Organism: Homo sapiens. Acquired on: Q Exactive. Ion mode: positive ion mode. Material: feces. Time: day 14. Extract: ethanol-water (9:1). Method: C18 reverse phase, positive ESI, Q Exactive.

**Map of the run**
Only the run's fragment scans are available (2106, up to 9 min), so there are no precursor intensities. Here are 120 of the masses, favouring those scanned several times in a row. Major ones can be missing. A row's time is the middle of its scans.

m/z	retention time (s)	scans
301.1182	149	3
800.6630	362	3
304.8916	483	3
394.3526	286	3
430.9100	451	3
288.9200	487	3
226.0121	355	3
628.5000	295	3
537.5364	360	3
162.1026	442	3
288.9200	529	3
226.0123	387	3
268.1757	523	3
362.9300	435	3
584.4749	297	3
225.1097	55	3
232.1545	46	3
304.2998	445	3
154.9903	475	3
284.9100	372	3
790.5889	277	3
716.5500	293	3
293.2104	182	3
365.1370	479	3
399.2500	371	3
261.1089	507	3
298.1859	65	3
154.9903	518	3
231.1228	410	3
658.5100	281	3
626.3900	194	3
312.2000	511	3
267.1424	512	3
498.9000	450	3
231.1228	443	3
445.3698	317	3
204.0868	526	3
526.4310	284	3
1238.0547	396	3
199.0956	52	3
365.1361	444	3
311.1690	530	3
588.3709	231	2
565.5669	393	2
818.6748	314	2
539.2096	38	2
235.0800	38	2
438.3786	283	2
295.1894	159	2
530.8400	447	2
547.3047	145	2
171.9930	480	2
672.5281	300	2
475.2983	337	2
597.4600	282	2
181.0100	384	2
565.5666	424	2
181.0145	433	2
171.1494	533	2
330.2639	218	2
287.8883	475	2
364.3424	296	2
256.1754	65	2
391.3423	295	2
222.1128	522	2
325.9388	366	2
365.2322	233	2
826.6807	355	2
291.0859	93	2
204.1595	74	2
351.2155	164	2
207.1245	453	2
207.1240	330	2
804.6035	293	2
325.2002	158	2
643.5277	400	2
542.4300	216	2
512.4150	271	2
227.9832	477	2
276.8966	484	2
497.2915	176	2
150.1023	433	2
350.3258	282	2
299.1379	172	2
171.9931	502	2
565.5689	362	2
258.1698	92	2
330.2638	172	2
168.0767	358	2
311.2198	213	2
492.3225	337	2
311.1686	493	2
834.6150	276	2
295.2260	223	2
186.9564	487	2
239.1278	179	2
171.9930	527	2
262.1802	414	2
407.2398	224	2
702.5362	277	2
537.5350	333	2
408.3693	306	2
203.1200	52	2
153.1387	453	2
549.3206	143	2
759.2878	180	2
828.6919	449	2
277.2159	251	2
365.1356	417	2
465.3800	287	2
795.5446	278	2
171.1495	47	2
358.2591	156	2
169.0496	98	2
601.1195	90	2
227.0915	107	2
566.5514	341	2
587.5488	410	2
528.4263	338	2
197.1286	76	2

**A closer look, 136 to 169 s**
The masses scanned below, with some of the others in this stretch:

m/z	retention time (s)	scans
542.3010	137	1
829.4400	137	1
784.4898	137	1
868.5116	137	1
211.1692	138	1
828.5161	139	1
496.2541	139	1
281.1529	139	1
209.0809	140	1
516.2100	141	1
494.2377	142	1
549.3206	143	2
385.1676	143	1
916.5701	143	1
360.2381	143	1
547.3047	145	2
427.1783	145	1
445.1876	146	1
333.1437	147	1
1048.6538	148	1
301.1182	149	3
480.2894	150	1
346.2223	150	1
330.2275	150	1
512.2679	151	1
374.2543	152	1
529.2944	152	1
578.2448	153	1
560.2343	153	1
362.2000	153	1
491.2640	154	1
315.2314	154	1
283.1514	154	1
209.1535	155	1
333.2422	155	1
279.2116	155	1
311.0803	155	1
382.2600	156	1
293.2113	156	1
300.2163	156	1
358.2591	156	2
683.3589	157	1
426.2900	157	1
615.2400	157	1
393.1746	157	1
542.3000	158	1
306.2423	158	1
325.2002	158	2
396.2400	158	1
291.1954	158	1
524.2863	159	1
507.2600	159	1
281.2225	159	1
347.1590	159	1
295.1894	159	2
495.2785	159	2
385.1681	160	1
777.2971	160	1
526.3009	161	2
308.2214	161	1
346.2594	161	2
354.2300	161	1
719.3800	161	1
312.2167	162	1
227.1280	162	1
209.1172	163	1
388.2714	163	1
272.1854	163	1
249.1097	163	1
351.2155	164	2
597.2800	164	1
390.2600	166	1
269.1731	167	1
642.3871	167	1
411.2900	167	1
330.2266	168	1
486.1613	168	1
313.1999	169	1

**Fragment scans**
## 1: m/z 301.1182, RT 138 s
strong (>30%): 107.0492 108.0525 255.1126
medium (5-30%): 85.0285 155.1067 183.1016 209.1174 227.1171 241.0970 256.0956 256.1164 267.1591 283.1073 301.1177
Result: Likely formula C16H16N2O4 ([M+H]+, ion C16H17N2O4+).
Assigned peaks:
- 301.1177 = precursor
- 283.1073 = C16H15N2O3+ (loss of H2O)
- 256.0956 = C15H14NO3+ (loss of CH3NO)
- 255.1126 = C15H15N2O2+ (loss of CH2O2)
- 241.0970 = C14H13N2O2+ (loss of C2H4O2)
- 227.1171 = C14H15N2O+ (loss of C2H2O3)
- 107.0492 = C7H7O+
- 85.0285 = C4H5O2+

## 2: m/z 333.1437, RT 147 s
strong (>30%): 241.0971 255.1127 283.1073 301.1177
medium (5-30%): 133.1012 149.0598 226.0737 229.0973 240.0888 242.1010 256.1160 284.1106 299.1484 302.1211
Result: Likely formula C17H20N2O5 ([M+H]+, ion C17H21N2O5+).
Assigned peaks:
- 301.1177 = C16H17N2O4+ (loss of CH4O)
- 283.1073 = C16H15N2O3+
- 255.1127 = C15H15N2O2+ (loss of C2H6O3)
- 241.0971 = C14H13N2O2+ (loss of C3H8O3)
- 229.0973 = C13H13N2O2+
- 226.0737 = C13H10N2O2+•
- 149.0598 = C9H9O2+
- 133.1012 = C10H13+

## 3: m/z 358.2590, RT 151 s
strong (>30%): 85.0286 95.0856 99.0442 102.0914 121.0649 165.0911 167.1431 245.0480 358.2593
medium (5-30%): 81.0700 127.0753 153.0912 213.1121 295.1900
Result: Lipid: CAR 12:1;O (C19H35NO5, [M+H]+). Only the carbons, unsaturation and extra oxygens of the chain are known.
Assigned peaks:
- 358.2593 = precursor
- 295.1900 = C17H27O4+
- 213.1121 = C11H17O4+
- 167.1431 = C11H19O+
- 165.0911 = C10H13O2+
- 153.0912 = C9H13O2+
- 127.0753 = C7H11O2+
- 121.0649 = C8H9O+
- 102.0914 = C5H12NO+
- 99.0442 = C5H7O2+
- 95.0856 = C7H11+
- 85.0286 = C4H5O2+
- 81.0700 = C6H9+

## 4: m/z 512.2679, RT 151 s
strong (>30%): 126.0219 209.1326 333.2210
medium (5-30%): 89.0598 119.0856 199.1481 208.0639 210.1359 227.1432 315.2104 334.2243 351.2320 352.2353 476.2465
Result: Likely formula C26H41NO7S ([M+H]+, ion C26H42NO7S+). Likely class: Steroids and steroid derivatives.
Assigned peaks:
- 476.2465 = C26H38NO5S+ (loss of 2 H2O)
- 351.2320 = C24H31O2+
- 333.2210 = C24H29O+
- 315.2104 = C24H27+
- 227.1432 = C16H19O+
- 209.1326 = C16H17+
- 208.0639 = C7H14NO4S+
- 199.1481 = C15H19+
- 126.0219 = C2H8NO3S+
- 119.0856 = C9H11+
Structure candidates for C26H41NO7S [M+H]+, most likely first:
- CC(CCC(=O)NCCS(=O)(=O)O)C1CCC2C3C(O)CC4=CC(=O)CCC4(C)C3CC(O)C12C (in silico) 11%
- not listed 89%

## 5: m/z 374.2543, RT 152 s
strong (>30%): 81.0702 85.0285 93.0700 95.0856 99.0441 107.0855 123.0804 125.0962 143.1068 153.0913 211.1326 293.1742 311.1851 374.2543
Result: The ion is C19H36NO6+.
Assigned peaks:
- 374.2543 = precursor
- 311.1851 = C17H27O5+
- 293.1742 = C17H25O4+
- 211.1326 = C12H19O3+
- 153.0913 = C9H13O2+
- 143.1068 = C8H15O2+
- 125.0962 = C8H13O+
- 123.0804 = C8H11O+
- 107.0855 = C8H11+
- 99.0441 = C5H7O2+
- 95.0856 = C7H11+
- 93.0700 = C7H9+
- 85.0285 = C4H5O2+
- 81.0702 = C6H9+

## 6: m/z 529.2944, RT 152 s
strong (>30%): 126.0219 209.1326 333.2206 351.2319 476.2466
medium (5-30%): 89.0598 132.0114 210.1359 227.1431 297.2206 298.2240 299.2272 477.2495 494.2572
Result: Comes out with scan 4, and together they fit one molecule, C26H41NO7S, as [M+H]+ there and [M+NH4]+ here. So this ion is probably C26H45N2O7S+.
Assigned peaks:
- 494.2572 = C26H40NO6S+ (loss of H2O + NH3)
- 476.2466 = C26H38NO5S+ (loss of 2 H2O + NH3)
- 297.2206 = C21H29O+
- 227.1431 = C16H19O+
- 132.0114 = C4H6NO2S+
- 126.0219 = C2H8NO3S+

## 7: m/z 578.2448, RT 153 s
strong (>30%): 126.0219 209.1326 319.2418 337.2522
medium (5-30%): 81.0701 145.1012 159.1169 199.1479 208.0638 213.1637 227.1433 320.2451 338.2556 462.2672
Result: [M+H-H2O]+ of C26H45NO10S2; a weak lead is 3-Sulfocholyltaurine, CC(CCC(=O)NCCS(=O)(=O)O)C1CCC2C3C(O)CC4CC(OS(=O)(=O)O)CCC4(C)C3CC(O)C12C or something close to it.
Assigned peaks:
- 462.2672 = C22H40NO9+
- 337.2522 = C24H33O+
- 319.2418 = C24H31+
- 227.1433 = C16H19O+
- 213.1637 = C16H21+
- 209.1326 = C16H17+
- 208.0638 = C7H14NO4S+
- 199.1479 = C15H19+
- 159.1169 = C12H15+
- 145.1012 = C11H13+
- 126.0219 = C2H8NO3S+
- 81.0701 = C6H9+
Structure candidates, most likely first:
- 3-Sulfocholyltaurine, CC(CCC(=O)NCCS(=O)(=O)O)C1CCC2C3C(O)CC4CC(OS(=O)(=O)O)CCC4(C)C3CC(O)C12C as [M+H-H2O]+ 20%
- CC(CCC(=O)NCCS(=O)(=O)O)C1CCC2C3C(OS(=O)(=O)O)CC4CC(O)CCC4(C)C3CC(O)C12C as [M+H-H2O]+ 7%
- CC(CCC(=O)NCCS(=O)(=O)O)C1CCC2C3C(O)C=C4CC(OS(=O)(=O)O)CCC4(C)C3CCC12C as [M+H]+ 6%
- not listed 67%

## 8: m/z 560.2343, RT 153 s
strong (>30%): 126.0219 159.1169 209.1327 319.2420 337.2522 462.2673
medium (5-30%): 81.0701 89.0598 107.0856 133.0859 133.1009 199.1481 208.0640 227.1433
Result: Appears at about the same time as scan 7, and together they fit one molecule, C26H45NO10S2, as [M+H-H2O]+ there and [M+H-2H2O]+ here. That would make the ion C26H42NO8S2+.
Assigned peaks:
- 462.2673 = C26H40NO4S+ (loss of H2O4S)
- 337.2522 = C24H33O+
- 319.2420 = C24H31+
- 227.1433 = C16H19O+
- 209.1327 = C16H17+
- 208.0640 = C7H14NO4S+
- 199.1481 = C15H19+
- 159.1169 = C12H15+
- 133.1009 = C10H13+
- 133.0859 = C6H13O3+
- 126.0219 = C2H8NO3S+
- 107.0856 = C8H11+
- 89.0598 = C4H9O2+
- 81.0701 = C6H9+

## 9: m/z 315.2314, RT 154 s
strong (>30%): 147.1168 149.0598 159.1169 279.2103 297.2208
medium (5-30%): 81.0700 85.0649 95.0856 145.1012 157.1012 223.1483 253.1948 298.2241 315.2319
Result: The ion is C21H31O2+. Likely class: Steroids and steroid derivatives.
Assigned peaks:
- 315.2319 = precursor
- 297.2208 = C21H29O+ (loss of H2O)
- 279.2103 = C21H27+ (loss of 2 H2O)
- 253.1948 = C19H25+ (loss of C2H6O2)
- 159.1169 = C12H15+
- 157.1012 = C12H13+
- 149.0598 = C9H9O2+
- 147.1168 = C11H15+
- 145.1012 = C11H13+
- 95.0856 = C7H11+
- 85.0649 = C5H9O+
- 81.0700 = C6H9+

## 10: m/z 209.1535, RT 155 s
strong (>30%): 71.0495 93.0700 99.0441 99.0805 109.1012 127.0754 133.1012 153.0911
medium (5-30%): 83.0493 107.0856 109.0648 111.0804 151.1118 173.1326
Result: The ion is C13H21O2+.
Assigned peaks:
- 173.1326 = C13H17+ (loss of 2 H2O)
- 153.0911 = C9H13O2+ (loss of C4H8)
- 151.1118 = C10H15O+ (loss of C3H6O)
- 133.1012 = C10H13+ (loss of C3H8O2)
- 127.0754 = C7H11O2+ (loss of C6H10)
- 111.0804 = C7H11O+ (loss of C6H10O)
- 109.1012 = C8H13+
- 109.0648 = C7H9O+
- 107.0856 = C8H11+
- 99.0805 = C6H11O+
- 99.0441 = C5H7O2+
- 93.0700 = C7H9+
- 83.0493 = C5H7O+
- 71.0495 = C4H7O+

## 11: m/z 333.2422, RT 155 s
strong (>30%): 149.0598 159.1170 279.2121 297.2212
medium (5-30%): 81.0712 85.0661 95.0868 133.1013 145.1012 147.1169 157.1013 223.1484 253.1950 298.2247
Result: The ion is C21H33O3+. Likely class: Steroids and steroid derivatives.
Assigned peaks:
- 297.2212 = C21H29O+ (loss of 2 H2O)
- 279.2121 = C21H27+ (loss of 3 H2O)
- 253.1950 = C19H25+
- 159.1170 = C12H15+
- 157.1013 = C12H13+
- 149.0598 = C9H9O2+
- 147.1169 = C11H15+
- 145.1012 = C11H13+
- 133.1013 = C10H13+

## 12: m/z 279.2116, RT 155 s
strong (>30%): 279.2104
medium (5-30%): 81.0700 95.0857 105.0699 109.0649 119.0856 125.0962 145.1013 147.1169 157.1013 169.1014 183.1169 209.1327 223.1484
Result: Best ion formula, uncertain: C21H27+. Another ion of the same compound would help confirm this.
Assigned peaks:
- 279.2104 = precursor
- 223.1484 = C17H19+ (loss of C4H8)
- 209.1327 = C16H17+ (loss of C5H10)
- 183.1169 = C14H15+ (loss of C7H12)
- 169.1014 = C13H13+
- 157.1013 = C12H13+
- 147.1169 = C11H15+
- 145.1013 = C11H13+
- 119.0856 = C9H11+
- 105.0699 = C8H9+
- 95.0857 = C7H11+
- 81.0700 = C6H9+

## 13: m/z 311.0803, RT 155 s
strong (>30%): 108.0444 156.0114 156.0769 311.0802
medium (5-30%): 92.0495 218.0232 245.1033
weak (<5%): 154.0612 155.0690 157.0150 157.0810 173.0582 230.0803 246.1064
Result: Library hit: Sulfadimethoxine; C12H14N4O4S; [M+H]+; COc1cc(NS(=O)(=O)c2ccc(N)cc2)nc(OC)n1. Ambiguous: Sulfadoxine (COc1ncnc(NS(=O)(=O)c2ccc(N)cc2)c1OC) fits too.
Assigned peaks:
- 311.0802 = precursor
- 245.1033 = C12H13N4O2+ (loss of H2O2S)
- 218.0232 = C6H8N3O4S+ (loss of C6H7N)
- 156.0769 = C6H10N3O2+
- 156.0114 = C6H6NO2S+
- 154.0612 = C6H8N3O2+
- 108.0444 = C6H6NO+
- 92.0495 = C6H6N+

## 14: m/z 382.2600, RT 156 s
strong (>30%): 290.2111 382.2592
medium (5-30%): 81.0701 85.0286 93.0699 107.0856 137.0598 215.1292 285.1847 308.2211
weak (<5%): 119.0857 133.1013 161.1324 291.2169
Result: Lipid: CAR 14:3;O (C21H35NO5, [M+H]+). The places of the oxygens and of any double bond are not determined.
Assigned peaks:
- 382.2592 = precursor
- 308.2211 = C18H30NO3+ (loss of C3H6O2)
- 290.2111 = C18H28NO2+ (loss of C3H8O3)
- 285.1847 = C19H25O2+
- 215.1292 = C11H19O4+
- 161.1324 = C12H17+
- 137.0598 = C8H9O2+
- 133.1013 = C10H13+
- 119.0857 = C9H11+
- 107.0856 = C8H11+
- 93.0699 = C7H9+
- 85.0286 = C4H5O2+
- 81.0701 = C6H9+

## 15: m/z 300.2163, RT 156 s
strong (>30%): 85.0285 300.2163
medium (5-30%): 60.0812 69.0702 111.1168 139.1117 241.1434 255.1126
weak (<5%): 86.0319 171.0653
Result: Level 3: CAR 9:1 | C16H29NO4 | [M+H]+.
Assigned peaks:
- 300.2163 = precursor
- 241.1434 = C13H21O4+ (loss of C3H9N)
- 139.1117 = C9H15O+
- 111.1168 = C8H15+
- 85.0285 = C4H5O2+
- 69.0702 = C5H9+
- 60.0812 = C3H10N+

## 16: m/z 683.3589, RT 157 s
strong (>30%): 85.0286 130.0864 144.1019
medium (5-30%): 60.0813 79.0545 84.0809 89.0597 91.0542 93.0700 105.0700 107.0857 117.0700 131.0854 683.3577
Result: Small ions: 131.0854 C10H11+, 117.0700 C9H9+, 107.0857 C8H11+, 105.0700 C8H9+, 93.0700 C7H9+, 91.0542 C7H7+, 89.0597 C4H9O2+, 85.0286 C4H5O2+, 84.0809 C5H10N+, 79.0545 C6H7+, 60.0813 C3H10N+. No formula scored well. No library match.

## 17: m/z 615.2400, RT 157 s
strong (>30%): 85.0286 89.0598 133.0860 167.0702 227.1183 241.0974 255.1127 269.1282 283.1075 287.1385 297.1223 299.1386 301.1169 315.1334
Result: Likely formula C33H34N4O8 ([M+H]+, ion C33H35N4O8+).
Assigned peaks:
- 315.1334 = C17H19N2O4+
- 301.1169 = C16H17N2O4+
- 299.1386 = C17H19N2O3+
- 297.1223 = C17H17N2O3+
- 287.1385 = C16H19N2O3+
- 283.1075 = C16H15N2O3+
- 269.1282 = C16H17N2O2+
- 255.1127 = C15H15N2O2+
- 241.0974 = C14H13N2O2+
- 227.1183 = C14H15N2O+
- 167.0702 = C9H11O3+
- 85.0286 = C4H5O2+

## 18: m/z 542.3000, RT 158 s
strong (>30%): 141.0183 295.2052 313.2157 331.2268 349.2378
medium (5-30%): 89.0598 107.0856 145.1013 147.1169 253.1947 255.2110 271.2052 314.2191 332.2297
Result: Likely formula C27H40O10 ([M+NH4]+, ion C27H44NO10+). Likely class: Steroids and steroid derivatives.
Assigned peaks:
- 349.2378 = C21H33O4+
- 331.2268 = C21H31O3+
- 313.2157 = C21H29O2+
- 295.2052 = C21H27O+
- 271.2052 = C19H27O+
- 255.2110 = C19H27+
- 253.1947 = C19H25+
- 147.1169 = C11H15+
- 145.1013 = C11H13+
- 141.0183 = C6H5O4+
- 107.0856 = C8H11+
- 89.0598 = C4H9O2+
Structure candidates for C27H40O10 [M+NH4]+, most likely first:
- CC12CC(=O)C3C(CCC4CC(O)CCC43C)C1CCC2C(=O)COC1OC(C(=O)O)C(O)C(O)C1O 25%
- CC12CC(=O)C3C(CCC4CC(OC5OC(C(=O)O)C(O)C(O)C5O)CCC43C)C1CCC2C(=O)CO 15%
- not listed 60%

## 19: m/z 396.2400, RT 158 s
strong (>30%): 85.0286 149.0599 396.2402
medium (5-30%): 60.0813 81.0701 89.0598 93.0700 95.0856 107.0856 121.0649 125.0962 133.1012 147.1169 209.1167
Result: Fragments are those of a acylcarnitine. Mass fits CAR 14:4;O2, C21H33NO6, as [M+H]+.
Assigned peaks:
- 396.2402 = precursor
- 209.1167 = C12H17O3+
- 149.0599 = C9H9O2+
- 147.1169 = C11H15+
- 133.1012 = C10H13+
- 125.0962 = C8H13O+
- 121.0649 = C8H9O+
- 107.0856 = C8H11+
- 95.0856 = C7H11+
- 93.0700 = C7H9+
- 85.0286 = C4H5O2+
- 81.0701 = C6H9+
- 60.0813 = C3H10N+

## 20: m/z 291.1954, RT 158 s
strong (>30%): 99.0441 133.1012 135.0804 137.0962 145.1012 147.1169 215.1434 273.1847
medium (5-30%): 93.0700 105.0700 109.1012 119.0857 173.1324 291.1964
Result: Likely formula C18H26O3 ([M+H]+, ion C18H27O3+).
Assigned peaks:
- 291.1964 = precursor
- 273.1847 = C18H25O2+ (loss of H2O)
- 215.1434 = C15H19O+ (loss of C3H8O2)
- 173.1324 = C13H17+
- 147.1169 = C11H15+
- 145.1012 = C11H13+
- 137.0962 = C9H13O+
- 135.0804 = C9H11O+
- 133.1012 = C10H13+
- 119.0857 = C9H11+
- 109.1012 = C8H13+
- 105.0700 = C8H9+
- 99.0441 = C5H7O2+
- 93.0700 = C7H9+

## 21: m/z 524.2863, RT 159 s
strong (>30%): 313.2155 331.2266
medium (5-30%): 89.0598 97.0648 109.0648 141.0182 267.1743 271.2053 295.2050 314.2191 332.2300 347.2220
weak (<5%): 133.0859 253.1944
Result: Likely formula C27H38O9 ([M+NH4]+, ion C27H42NO9+).
Assigned peaks:
- 347.2220 = C21H31O4+
- 331.2266 = C21H31O3+
- 313.2155 = C21H29O2+
- 295.2050 = C21H27O+
- 271.2053 = C19H27O+
- 267.1743 = C19H23O+
- 253.1944 = C19H25+
- 141.0182 = C6H5O4+
- 133.0859 = C6H13O3+
- 109.0648 = C7H9O+
- 97.0648 = C6H9O+
- 89.0598 = C4H9O2+
Structure candidates for C27H38O9 [M+NH4]+, most likely first:
- 11-Hydroxyprogesterone 11-glucuronide, CC(=O)C1CCC2C3CCC4=CC(=O)CCC4(C)C3C(OC3OC(C(=O)O)C(O)C(O)C3O)CC12C 43%
- not listed 57%

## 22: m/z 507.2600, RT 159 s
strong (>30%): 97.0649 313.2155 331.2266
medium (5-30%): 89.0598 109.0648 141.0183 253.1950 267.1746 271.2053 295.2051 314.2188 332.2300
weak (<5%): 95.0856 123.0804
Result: Appears at about the same time as scan 18, and the two masses fit one molecule, C27H40O10, as [M+NH4]+ there and [M+H-H2O]+ here. That would make the ion C27H39O9+.
Assigned peaks:
- 331.2266 = C21H31O3+
- 313.2155 = C21H29O2+
- 295.2051 = C21H27O+
- 271.2053 = C19H27O+
- 267.1746 = C19H23O+
- 253.1950 = C19H25+
- 141.0183 = C6H5O4+
- 123.0804 = C8H11O+
- 109.0648 = C7H9O+
- 97.0649 = C6H9O+
- 95.0856 = C7H11+
- 89.0598 = C4H9O2+
Structure candidates for C27H38O9 [M+H]+, most likely first:
- 11-Hydroxyprogesterone 11-glucuronide, CC(=O)C1CCC2C3CCC4=CC(=O)CCC4(C)C3C(OC3OC(C(=O)O)C(O)C(O)C3O)CC12C 26%
- not listed 74%

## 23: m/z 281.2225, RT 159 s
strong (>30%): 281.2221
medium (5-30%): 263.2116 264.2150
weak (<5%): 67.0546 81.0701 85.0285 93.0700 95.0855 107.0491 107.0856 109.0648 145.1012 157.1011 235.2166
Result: The ion is C16H29N2O2+.
Assigned peaks:
- 281.2221 = precursor
- 263.2116 = C16H27N2O+ (loss of H2O)
- 235.2166 = C15H27N2+ (loss of CH2O2)
- 145.1012 = C11H13+
- 109.0648 = C7H9O+
- 107.0856 = C8H11+
- 107.0491 = C7H7O+
- 95.0855 = C7H11+
- 93.0700 = C7H9+
- 85.0285 = C4H5O2+
- 81.0701 = C6H9+
- 67.0546 = C5H7+

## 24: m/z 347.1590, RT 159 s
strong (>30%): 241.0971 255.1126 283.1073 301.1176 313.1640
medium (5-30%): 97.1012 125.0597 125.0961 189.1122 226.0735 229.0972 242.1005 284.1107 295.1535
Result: Likely formula C18H22N2O5 ([M+H]+, ion C18H23N2O5+).
Assigned peaks:
- 301.1176 = C16H17N2O4+ (loss of C2H6O)
- 283.1073 = C16H15N2O3+
- 255.1126 = C15H15N2O2+ (loss of C3H8O3)
- 241.0971 = C14H13N2O2+
- 229.0972 = C13H13N2O2+
- 226.0735 = C13H10N2O2+•
- 189.1122 = C9H17O4+
- 125.0961 = C8H13O+
- 125.0597 = C7H9O2+
- 97.1012 = C7H13+

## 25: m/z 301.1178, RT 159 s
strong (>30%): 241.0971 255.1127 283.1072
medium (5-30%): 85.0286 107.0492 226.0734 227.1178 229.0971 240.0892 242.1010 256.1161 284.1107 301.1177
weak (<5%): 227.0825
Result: The ion is C16H17N2O4+.
Assigned peaks:
- 301.1177 = precursor
- 283.1072 = C16H15N2O3+ (loss of H2O)
- 255.1127 = C15H15N2O2+ (loss of CH2O2)
- 241.0971 = C14H13N2O2+ (loss of C2H4O2)
- 229.0971 = C13H13N2O2+ (loss of C3H4O2)
- 227.1178 = C14H15N2O+ (loss of C2H2O3)
- 227.0825 = C13H11N2O2+ (loss of C3H6O2)
- 107.0492 = C7H7O+
- 85.0286 = C4H5O2+

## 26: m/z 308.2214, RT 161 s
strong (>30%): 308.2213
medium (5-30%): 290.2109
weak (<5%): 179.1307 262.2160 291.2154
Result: Likely formula C18H29NO3 ([M+H]+, ion C18H30NO3+).
Assigned peaks:
- 308.2213 = precursor
- 290.2109 = C18H28NO2+ (loss of H2O)
- 262.2160 = C17H28NO+ (loss of CH2O2)
Structure candidates for C18H29NO3 [M+H]+, most likely first:
- 1-hydroxy-12-(5-hydroxy-6-methylpyridin-2-yl)dodecan-6-one, Cc1nc(CCCCCCC(=O)CCCCCO)ccc1O 6%
- 12-(4-hydroxyanilino)dodecanoic acid, O=C(O)CCCCCCCCCCCNc1ccc(O)cc1 4%
- O=C(O)CC1(CN2CC3(CCCCC3)CC2=O)CCCCC1 3%
- not listed 87%

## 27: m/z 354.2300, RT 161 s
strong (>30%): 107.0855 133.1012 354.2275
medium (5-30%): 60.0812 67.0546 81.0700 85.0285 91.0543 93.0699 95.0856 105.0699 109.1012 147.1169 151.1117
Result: Likely formula C19H31NO5 ([M+H]+, ion C19H32NO5+). Likely class: Fatty Acyls.
Assigned peaks:
- 354.2275 = precursor
- 151.1117 = C10H15O+
- 147.1169 = C11H15+
- 133.1012 = C10H13+
- 109.1012 = C8H13+
- 107.0855 = C8H11+
- 105.0699 = C8H9+
- 95.0856 = C7H11+
- 93.0699 = C7H9+
- 91.0543 = C7H7+
- 85.0285 = C4H5O2+
- 81.0700 = C6H9+
- 67.0546 = C5H7+
- 60.0812 = C3H10N+
Structure candidates for C19H31NO5 [M+H]+, most likely first:
- CCC=CCC1C(=O)CCC1CC(=O)OC(CC(=O)[O-])C[N+](C)(C)C (in silico) 18%
- not listed 82%

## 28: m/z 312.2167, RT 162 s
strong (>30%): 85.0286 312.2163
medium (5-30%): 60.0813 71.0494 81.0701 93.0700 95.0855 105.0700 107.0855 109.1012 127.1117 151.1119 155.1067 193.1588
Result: Level 3: CAR 10:2 | C17H29NO4 | [M+H]+. Double-bond position and branching are not determined.
Assigned peaks:
- 312.2163 = precursor
- 193.1588 = C13H21O+
- 155.1067 = C9H15O2+
- 151.1119 = C10H15O+
- 127.1117 = C8H15O+
- 109.1012 = C8H13+
- 107.0855 = C8H11+
- 105.0700 = C8H9+
- 95.0855 = C7H11+
- 93.0700 = C7H9+
- 85.0286 = C4H5O2+
- 81.0701 = C6H9+
- 71.0494 = C4H7O+
- 60.0813 = C3H10N+

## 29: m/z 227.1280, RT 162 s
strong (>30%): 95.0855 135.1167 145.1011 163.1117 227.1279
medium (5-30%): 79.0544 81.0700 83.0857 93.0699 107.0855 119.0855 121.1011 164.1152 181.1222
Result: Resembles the [M+H]+ spectrum of Dodecanedioic acid (O=C(O)CCCCCCCCCCC(=O)O, m/z 231.1591); the precursor differs by -H4. 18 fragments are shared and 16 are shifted. Ion C12H19O4+, neutral C12H18O4. Treat the relationship as a lead only.
Assigned peaks:
- 227.1279 = precursor
- 181.1222 = C11H17O2+ (loss of CH2O2)
- 163.1117 = C11H15O+ (loss of CH2O2 + H2O)
- 145.1011 = C11H13+
- 135.1167 = C10H15+ (loss of C2H4O4)
- 121.1011 = C9H13+
- 119.0855 = C9H11+
- 107.0855 = C8H11+
- 95.0855 = C7H11+
- 93.0699 = C7H9+
- 83.0857 = C6H11+
- 81.0700 = C6H9+
- 79.0544 = C6H7+

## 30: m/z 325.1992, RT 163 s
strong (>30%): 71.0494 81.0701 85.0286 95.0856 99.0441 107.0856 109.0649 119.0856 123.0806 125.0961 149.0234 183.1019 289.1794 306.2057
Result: The ion is C18H29O5+.
Assigned peaks:
- 289.1794 = C18H25O3+ (loss of 2 H2O)
- 183.1019 = C10H15O3+
- 149.0234 = C8H5O3+
- 125.0961 = C8H13O+
- 123.0806 = C8H11O+
- 119.0856 = C9H11+
- 109.0649 = C7H9O+
- 107.0856 = C8H11+
- 99.0441 = C5H7O2+
- 95.0856 = C7H11+
- 85.0286 = C4H5O2+
- 81.0701 = C6H9+
- 71.0494 = C4H7O+

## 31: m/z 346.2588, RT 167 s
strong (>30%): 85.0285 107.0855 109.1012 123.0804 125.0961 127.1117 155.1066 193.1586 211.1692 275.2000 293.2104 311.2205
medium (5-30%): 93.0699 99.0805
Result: Likely formula C18H32O5 ([M+NH4]+, ion C18H36NO5+).
Assigned peaks:
- 311.2205 = C18H31O4+ (loss of H2O + NH3)
- 293.2104 = C18H29O3+ (loss of 2 H2O + NH3)
- 275.2000 = C18H27O2+
- 211.1692 = C13H23O2+
- 155.1066 = C9H15O2+
- 127.1117 = C8H15O+
- 125.0961 = C8H13O+
- 123.0804 = C8H11O+
- 109.1012 = C8H13+
- 107.0855 = C8H11+
- 99.0805 = C6H11O+
- 93.0699 = C7H9+
- 85.0285 = C4H5O2+

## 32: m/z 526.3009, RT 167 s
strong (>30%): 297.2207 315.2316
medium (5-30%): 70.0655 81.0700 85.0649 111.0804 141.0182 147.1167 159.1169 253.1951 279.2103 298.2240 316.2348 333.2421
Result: Likely formula C27H40O9 ([M+NH4]+, ion C27H44NO9+). Likely class: Steroids and steroid derivatives.
Assigned peaks:
- 333.2421 = C21H33O3+
- 315.2316 = C21H31O2+
- 297.2207 = C21H29O+
- 279.2103 = C21H27+
- 253.1951 = C19H25+
- 159.1169 = C12H15+
- 147.1167 = C11H15+
- 141.0182 = C6H5O4+
- 111.0804 = C7H11O+
- 85.0649 = C5H9O+
- 81.0700 = C6H9+

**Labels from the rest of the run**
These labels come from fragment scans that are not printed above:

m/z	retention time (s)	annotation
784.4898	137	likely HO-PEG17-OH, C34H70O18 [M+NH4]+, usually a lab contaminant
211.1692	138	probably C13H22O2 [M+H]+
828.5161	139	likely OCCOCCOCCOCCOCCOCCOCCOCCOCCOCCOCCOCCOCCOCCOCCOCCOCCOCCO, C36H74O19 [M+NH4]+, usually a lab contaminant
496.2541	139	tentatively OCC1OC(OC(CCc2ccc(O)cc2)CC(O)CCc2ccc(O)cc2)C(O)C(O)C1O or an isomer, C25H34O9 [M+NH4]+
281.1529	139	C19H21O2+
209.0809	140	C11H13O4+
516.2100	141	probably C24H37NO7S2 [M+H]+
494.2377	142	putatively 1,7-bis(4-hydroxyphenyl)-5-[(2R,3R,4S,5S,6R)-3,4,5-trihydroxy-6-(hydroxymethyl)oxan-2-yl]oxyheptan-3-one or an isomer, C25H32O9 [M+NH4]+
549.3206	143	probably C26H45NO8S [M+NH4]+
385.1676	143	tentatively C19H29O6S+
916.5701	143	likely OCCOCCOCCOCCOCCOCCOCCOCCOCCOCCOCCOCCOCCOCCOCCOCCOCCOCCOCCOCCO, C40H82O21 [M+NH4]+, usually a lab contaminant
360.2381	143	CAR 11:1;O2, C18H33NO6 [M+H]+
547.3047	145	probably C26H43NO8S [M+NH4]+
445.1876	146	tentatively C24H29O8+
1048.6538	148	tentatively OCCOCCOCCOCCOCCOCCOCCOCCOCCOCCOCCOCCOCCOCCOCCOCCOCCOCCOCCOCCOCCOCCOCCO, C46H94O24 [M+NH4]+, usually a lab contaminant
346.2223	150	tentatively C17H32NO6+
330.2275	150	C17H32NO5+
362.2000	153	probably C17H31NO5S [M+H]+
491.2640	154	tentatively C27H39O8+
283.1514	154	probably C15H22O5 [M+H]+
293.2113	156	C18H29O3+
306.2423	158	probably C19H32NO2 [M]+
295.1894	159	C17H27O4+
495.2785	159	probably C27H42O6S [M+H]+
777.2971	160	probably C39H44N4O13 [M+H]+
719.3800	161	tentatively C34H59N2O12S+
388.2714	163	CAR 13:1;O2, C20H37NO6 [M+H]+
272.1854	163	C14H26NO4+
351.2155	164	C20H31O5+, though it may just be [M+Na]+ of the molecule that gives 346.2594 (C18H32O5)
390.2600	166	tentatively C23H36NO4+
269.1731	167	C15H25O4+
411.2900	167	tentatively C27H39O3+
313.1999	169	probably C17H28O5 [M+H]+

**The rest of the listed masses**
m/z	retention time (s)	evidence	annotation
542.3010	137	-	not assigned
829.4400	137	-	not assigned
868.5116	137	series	probably a PEG-type polymer or detergent, one of a series with steps of C2H4O
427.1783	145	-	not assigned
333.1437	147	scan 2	probably C17H20N2O5 [M+H]+
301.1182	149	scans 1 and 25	probably C16H16N2O4 [M+H]+
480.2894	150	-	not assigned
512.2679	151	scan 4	probably C26H41NO7S [M+H]+
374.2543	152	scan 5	C19H36NO6+
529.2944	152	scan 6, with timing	probably [M+NH4]+ of the molecule that gives 512.2679 (C26H41NO7S)
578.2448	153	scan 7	tentatively 3-Sulfocholyltaurine or an isomer, C26H45NO10S2 [M+H-H2O]+
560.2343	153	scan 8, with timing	probably [M+H-2H2O]+ of the molecule that gives 578.2448 (tentatively 3-Sulfocholyltaurine or an isomer)
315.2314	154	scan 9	C21H31O2+
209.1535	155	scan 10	C13H21O2+
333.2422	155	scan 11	C21H33O3+
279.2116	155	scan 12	tentatively C21H27+
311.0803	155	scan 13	putatively Sulfadimethoxine or an isomer, C12H14N4O4S [M+H]+, often an added standard
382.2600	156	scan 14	CAR 14:3;O, C21H35NO5 [M+H]+
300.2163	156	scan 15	CAR 9:1, C16H29NO4 [M+H]+
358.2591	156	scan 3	CAR 12:1;O, C19H35NO5 [M+H]+
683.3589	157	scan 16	not assigned
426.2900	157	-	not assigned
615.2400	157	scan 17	probably C33H34N4O8 [M+H]+
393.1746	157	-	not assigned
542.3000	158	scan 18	probably C27H40O10 [M+NH4]+
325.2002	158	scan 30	C18H29O5+
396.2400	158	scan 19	CAR 14:4;O2, C21H33NO6 [M+H]+
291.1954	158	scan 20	probably C18H26O3 [M+H]+
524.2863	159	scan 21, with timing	probably [M+NH4]+ of the molecule that gives 507.2600 (C27H38O9)
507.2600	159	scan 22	probably C27H38O9 [M+H]+
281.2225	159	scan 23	C16H29N2O2+
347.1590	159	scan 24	probably C18H22N2O5 [M+H]+
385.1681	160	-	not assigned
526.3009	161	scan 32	probably C27H40O9 [M+NH4]+
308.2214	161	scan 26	probably C18H29NO3 [M+H]+
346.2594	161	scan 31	probably C18H32O5 [M+NH4]+
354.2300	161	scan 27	probably C19H31NO5 [M+H]+
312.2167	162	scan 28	CAR 10:2, C17H29NO4 [M+H]+
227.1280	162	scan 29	probably C12H18O4 [M+H]+
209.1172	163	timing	probably [M+H-H2O]+ of the molecule that gives 227.1280 (C12H18O4)
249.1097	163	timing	probably [M+Na]+ of the molecule that gives 227.1280 (C12H18O4)
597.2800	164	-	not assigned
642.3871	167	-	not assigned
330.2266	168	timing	probably [M+NH4]+ of the molecule that gives 313.1999 (C17H28O5)
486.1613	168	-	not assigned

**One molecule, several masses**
- At 151 s, 2 masses probably come from one molecule, C26H41NO7S: 512.2679 [M+H]+ and 529.2944 [M+NH4]+.
- At 153 s, 2 masses probably come from one molecule, tentatively 3-Sulfocholyltaurine or an isomer (C26H45NO10S2): 578.2448 [M+H-H2O]+ and 560.2343 [M+H-2H2O]+.
- At 159 s, 2 masses probably come from one molecule, C27H38O9: 507.2600 [M+H]+ and 524.2863 [M+NH4]+.
- At 162 s, 3 masses probably come from one molecule, C12H18O4: 227.1280 [M+H]+, 249.1097 [M+Na]+ and 209.1172 [M+H-H2O]+.
- At 169 s, 2 masses probably come from one molecule, C17H28O5: 313.1999 [M+H]+ and 330.2266 [M+NH4]+.